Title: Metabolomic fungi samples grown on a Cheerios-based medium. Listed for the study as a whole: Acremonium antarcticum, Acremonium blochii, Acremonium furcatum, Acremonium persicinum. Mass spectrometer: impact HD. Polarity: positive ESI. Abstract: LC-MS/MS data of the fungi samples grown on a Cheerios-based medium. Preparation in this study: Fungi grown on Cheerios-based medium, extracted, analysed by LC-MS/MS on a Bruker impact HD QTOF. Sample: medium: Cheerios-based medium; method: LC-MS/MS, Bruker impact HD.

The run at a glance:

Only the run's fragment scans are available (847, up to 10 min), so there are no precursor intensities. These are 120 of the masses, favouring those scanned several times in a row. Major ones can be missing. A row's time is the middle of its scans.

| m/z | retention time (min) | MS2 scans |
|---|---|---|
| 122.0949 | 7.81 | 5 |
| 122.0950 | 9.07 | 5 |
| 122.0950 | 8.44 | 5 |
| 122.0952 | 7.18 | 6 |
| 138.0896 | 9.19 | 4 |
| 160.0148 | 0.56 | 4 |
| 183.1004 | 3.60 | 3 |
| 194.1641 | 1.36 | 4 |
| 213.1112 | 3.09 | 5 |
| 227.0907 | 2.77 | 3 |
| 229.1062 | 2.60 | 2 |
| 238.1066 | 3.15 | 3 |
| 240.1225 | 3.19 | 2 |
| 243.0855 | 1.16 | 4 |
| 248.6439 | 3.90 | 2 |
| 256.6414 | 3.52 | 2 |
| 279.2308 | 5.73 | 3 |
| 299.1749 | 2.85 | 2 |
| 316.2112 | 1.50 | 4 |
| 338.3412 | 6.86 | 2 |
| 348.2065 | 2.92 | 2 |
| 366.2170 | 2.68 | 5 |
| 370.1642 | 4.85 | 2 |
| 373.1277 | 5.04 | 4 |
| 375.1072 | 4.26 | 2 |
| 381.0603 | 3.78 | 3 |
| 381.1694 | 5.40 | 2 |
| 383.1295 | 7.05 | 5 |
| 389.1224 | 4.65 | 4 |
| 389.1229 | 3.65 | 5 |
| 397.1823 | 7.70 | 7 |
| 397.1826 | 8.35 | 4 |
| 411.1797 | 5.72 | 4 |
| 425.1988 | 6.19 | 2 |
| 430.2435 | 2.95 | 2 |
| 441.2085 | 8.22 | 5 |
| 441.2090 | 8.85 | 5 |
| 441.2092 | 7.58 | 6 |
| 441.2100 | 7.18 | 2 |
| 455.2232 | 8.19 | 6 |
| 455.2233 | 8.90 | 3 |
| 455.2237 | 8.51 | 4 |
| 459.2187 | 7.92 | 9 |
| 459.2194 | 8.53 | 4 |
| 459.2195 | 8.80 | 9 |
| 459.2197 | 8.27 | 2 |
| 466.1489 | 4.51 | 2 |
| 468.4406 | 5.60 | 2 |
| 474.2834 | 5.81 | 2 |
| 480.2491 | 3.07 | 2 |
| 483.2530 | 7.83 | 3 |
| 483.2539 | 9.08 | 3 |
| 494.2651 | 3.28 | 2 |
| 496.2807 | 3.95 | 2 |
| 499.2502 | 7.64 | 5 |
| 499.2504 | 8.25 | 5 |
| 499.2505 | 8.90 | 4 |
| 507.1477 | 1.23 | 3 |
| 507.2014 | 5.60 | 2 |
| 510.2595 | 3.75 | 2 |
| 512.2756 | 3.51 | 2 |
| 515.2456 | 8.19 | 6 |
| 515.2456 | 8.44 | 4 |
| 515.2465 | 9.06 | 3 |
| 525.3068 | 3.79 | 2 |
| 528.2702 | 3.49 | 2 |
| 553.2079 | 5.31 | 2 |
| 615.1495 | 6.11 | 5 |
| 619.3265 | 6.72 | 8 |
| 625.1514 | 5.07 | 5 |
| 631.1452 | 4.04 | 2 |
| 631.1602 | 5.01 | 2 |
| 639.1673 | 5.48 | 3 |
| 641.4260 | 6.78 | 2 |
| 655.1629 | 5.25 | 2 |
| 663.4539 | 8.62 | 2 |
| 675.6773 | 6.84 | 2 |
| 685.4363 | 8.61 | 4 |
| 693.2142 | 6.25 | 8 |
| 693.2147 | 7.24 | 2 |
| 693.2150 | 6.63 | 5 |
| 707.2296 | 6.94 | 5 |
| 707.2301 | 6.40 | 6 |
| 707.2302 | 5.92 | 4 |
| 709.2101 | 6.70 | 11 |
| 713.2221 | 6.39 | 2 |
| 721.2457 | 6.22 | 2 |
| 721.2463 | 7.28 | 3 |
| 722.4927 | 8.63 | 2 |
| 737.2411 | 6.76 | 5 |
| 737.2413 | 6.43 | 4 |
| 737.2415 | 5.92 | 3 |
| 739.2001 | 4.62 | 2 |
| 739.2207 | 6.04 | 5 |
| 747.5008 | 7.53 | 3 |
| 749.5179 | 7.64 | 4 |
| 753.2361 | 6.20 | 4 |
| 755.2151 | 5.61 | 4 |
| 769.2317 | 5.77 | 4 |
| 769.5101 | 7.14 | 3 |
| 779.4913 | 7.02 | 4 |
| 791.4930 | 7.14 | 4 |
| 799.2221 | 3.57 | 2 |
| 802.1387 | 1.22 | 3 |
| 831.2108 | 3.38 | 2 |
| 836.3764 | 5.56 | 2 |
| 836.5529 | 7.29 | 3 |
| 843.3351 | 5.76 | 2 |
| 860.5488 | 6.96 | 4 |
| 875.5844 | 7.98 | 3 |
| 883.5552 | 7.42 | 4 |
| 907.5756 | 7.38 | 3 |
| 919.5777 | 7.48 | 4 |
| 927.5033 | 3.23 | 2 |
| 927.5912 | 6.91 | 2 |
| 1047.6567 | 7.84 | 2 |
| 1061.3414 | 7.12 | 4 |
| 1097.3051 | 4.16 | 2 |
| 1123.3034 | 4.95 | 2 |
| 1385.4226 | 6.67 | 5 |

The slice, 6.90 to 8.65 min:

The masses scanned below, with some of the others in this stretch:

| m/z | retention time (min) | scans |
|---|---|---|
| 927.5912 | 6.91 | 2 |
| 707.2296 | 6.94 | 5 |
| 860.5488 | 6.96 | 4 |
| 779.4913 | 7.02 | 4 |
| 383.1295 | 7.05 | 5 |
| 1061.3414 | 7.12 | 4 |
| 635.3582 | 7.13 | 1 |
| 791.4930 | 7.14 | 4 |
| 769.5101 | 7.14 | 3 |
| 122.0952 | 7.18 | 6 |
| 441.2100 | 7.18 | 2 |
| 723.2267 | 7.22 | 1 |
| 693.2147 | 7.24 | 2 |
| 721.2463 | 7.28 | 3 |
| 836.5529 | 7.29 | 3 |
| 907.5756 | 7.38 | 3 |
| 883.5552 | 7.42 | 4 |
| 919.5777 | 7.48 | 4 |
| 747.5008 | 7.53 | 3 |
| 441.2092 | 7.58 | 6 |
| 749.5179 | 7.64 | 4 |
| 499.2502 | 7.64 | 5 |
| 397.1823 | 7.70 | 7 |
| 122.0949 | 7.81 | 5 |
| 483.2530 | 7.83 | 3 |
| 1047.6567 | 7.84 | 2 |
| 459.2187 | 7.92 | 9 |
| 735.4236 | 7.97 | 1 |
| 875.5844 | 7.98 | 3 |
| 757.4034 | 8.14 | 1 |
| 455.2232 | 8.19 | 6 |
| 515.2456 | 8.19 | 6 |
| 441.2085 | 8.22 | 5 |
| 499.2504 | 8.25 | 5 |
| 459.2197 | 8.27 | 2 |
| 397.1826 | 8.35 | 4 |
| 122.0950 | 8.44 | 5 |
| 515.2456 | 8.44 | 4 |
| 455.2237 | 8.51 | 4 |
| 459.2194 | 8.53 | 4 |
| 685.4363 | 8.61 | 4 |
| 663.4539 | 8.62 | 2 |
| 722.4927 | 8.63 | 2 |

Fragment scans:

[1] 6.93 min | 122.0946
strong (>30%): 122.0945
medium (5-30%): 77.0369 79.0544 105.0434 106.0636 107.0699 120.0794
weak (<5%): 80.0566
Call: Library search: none. No formula scored well. Precursor loses C2H7N to 77.0369. Small ions: 107.0699 C4H11O3+, 79.0544 C6H7+.

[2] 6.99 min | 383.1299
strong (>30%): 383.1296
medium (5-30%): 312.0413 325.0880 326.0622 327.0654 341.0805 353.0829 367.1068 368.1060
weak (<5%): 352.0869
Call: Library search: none. No formula scored well. Precursor loses CH5N to 352.0869, C3H6 to 341.0805, C4H8 to 327.0654.

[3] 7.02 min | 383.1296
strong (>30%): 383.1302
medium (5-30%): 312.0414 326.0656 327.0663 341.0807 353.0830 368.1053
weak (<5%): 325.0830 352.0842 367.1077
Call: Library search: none. No formula scored well. Precursor loses C3H6 to 341.0807, C4H8 to 327.0663.

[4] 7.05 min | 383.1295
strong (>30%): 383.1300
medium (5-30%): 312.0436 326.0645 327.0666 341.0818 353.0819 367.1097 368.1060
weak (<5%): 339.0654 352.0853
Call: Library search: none. No formula scored well. Precursor loses CH5N to 352.0853, C3H6 to 341.0818, C4H8 to 327.0666.

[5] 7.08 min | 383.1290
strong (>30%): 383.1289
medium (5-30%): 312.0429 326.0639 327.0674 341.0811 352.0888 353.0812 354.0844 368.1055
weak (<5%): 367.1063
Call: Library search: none. No formula scored well. Precursor loses C3H6 to 341.0811, C4H8 to 327.0674.

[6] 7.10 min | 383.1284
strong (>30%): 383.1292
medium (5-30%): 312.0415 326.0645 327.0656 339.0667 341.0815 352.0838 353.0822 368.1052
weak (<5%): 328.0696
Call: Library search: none. No formula scored well. Precursor loses CH5N to 352.0838, C3H6 to 341.0815, C4H8 to 327.0656.

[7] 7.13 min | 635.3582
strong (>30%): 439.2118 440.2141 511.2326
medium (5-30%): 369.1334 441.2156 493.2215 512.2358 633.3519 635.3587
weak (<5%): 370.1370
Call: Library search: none. Ranked ion formulas (unconfirmed): C39H47N4O4+ 0.09.

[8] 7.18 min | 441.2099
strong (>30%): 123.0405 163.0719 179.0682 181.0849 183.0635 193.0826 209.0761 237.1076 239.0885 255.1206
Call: C20H34NaO9+; most likely C20H34O9 as [M+Na]+. No structure assigned. A better scan would help confirm this.
Peak assignments:
163.0719 = C8H12NaO2+
179.0682 = C8H12NaO3+
181.0849 = C10H13O3+
193.0826 = C9H14NaO3+
237.1076 = C11H18NaO4+
239.0885 = C10H16NaO5+

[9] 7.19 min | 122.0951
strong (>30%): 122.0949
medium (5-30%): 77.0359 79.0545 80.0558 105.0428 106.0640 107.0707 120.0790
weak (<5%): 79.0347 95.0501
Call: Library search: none. No formula scored well. Precursor loses C2H7N to 77.0359. Small ions: 79.0545 C6H7+.

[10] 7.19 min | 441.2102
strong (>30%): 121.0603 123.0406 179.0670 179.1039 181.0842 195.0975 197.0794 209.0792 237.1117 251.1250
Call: C20H34NaO9+; most likely C20H34O9 as [M+Na]+. No structure assigned. A better scan would help confirm this.
Peak assignments:
179.0670 = C8H12NaO3+
179.1039 = C9H16NaO2+
195.0975 = C9H16NaO3+
237.1117 = C13H17O4+
251.1250 = C12H20NaO4+

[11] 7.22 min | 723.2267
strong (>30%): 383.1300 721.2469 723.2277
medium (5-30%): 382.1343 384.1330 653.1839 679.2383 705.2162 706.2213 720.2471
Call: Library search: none. No formula scored well. Precursor loses H2O to 705.2162, CO2 to 679.2383.

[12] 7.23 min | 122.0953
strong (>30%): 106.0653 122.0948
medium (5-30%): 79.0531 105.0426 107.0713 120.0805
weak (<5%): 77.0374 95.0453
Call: C8H12N+; most likely C8H11N as [M+H]+. No structure assigned.

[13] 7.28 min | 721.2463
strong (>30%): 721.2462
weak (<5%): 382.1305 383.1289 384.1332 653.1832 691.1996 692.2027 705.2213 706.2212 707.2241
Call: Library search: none. No formula scored well. Precursor loses C5H8 to 653.1832.

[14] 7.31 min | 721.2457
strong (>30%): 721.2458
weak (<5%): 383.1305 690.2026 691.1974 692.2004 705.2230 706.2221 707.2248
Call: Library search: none. Ranked ion formulas (unconfirmed): C33H41N2O16+ 0.10. Precursor loses CH5N to 690.2026.

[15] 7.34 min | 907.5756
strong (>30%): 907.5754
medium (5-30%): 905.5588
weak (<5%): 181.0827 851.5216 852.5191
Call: Ion formula probably C48H84NaO14+. A better scan would help confirm this.

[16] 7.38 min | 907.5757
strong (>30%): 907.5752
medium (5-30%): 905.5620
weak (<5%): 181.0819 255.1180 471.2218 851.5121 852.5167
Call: Ion formula probably C48H84NaO14+. A better scan would help confirm this.

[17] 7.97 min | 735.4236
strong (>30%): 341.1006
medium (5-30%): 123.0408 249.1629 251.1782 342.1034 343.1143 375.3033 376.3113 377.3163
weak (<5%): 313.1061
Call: Ion formula probably C47H59O7+.
Peak assignments:
249.1629 = C19H21+
251.1782 = C19H23+
313.1061 = C18H17O5+
341.1006 = C19H17O6+
343.1143 = C19H19O6+
375.3033 = C28H39+
377.3163 = C28H41+

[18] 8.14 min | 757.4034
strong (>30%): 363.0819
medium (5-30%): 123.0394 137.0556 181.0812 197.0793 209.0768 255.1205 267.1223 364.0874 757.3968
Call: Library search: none. No formula scored well.

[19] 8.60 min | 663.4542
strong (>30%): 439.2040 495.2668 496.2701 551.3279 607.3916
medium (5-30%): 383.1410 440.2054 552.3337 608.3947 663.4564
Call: C42H63O4P, seen as [M+H]+. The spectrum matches Tris(2,4-di-tert-butylphenyl)phosphate, CC(C)(C)c1ccc(OP(=O)(Oc2ccc(C(C)(C)C)cc2C(C)(C)C)Oc2ccc(C(C)(C)C)cc2C(C)(C)C)c(C(C)(C)C)c1 (MSI level 2).
Peak assignments:
383.1410 = C22H24O4P+
439.2040 = C26H32O4P+
495.2668 = C30H40O4P+
551.3279 = C34H48O4P+
607.3916 = C38H56O4P+ (loss of C4H8)
663.4564 = precursor

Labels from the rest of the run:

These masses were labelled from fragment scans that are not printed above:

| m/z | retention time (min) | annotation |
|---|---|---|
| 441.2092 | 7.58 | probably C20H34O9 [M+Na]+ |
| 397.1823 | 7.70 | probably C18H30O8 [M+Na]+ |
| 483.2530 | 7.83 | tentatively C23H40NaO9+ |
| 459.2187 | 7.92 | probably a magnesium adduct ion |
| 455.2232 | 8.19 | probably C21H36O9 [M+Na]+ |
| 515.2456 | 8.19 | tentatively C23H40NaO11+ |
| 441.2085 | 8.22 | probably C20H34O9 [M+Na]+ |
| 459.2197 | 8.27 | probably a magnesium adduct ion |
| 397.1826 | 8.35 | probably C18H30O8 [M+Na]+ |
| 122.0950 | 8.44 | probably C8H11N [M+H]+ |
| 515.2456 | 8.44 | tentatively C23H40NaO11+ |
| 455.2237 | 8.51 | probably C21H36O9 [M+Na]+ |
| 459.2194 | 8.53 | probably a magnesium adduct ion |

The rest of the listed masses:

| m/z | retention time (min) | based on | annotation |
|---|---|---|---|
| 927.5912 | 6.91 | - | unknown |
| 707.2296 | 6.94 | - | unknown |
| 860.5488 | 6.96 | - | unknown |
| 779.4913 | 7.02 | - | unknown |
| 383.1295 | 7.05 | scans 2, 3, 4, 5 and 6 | unknown |
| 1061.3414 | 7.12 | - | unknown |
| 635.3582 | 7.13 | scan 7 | unknown |
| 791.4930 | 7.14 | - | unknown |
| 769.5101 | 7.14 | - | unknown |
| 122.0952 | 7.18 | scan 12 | probably C8H11N [M+H]+ |
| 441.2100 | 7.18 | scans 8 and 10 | probably C20H34O9 [M+Na]+ |
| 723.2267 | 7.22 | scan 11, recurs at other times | unknown (perhaps background, or a peak's tail) |
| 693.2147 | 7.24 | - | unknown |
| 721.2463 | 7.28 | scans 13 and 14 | unknown |
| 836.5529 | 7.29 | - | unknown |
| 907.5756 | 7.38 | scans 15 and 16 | tentatively C48H84NaO14+ |
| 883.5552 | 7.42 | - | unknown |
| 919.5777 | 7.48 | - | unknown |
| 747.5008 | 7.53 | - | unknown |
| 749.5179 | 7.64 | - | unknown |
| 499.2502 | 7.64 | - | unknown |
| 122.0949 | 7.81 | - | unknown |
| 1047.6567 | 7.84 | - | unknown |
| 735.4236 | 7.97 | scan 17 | tentatively C47H59O7+ |
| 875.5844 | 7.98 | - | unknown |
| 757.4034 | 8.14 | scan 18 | unknown |
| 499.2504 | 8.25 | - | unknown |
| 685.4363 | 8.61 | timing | probably [M+Na]+ of the molecule that gives 663.4539 (putatively Tris(2,4-di-tert-butylphenyl)phosphate), usually a lab contaminant |
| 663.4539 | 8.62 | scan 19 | putatively Tris(2,4-di-tert-butylphenyl)phosphate, C42H63O4P [M+H]+, usually a lab contaminant |
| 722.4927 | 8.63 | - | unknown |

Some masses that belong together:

- At 8.62 min, 2 masses probably come from one molecule, putatively Tris(2,4-di-tert-butylphenyl)phosphate (C42H63O4P), usually a lab contaminant: 663.4539 [M+H]+ and 685.4363 [M+Na]+.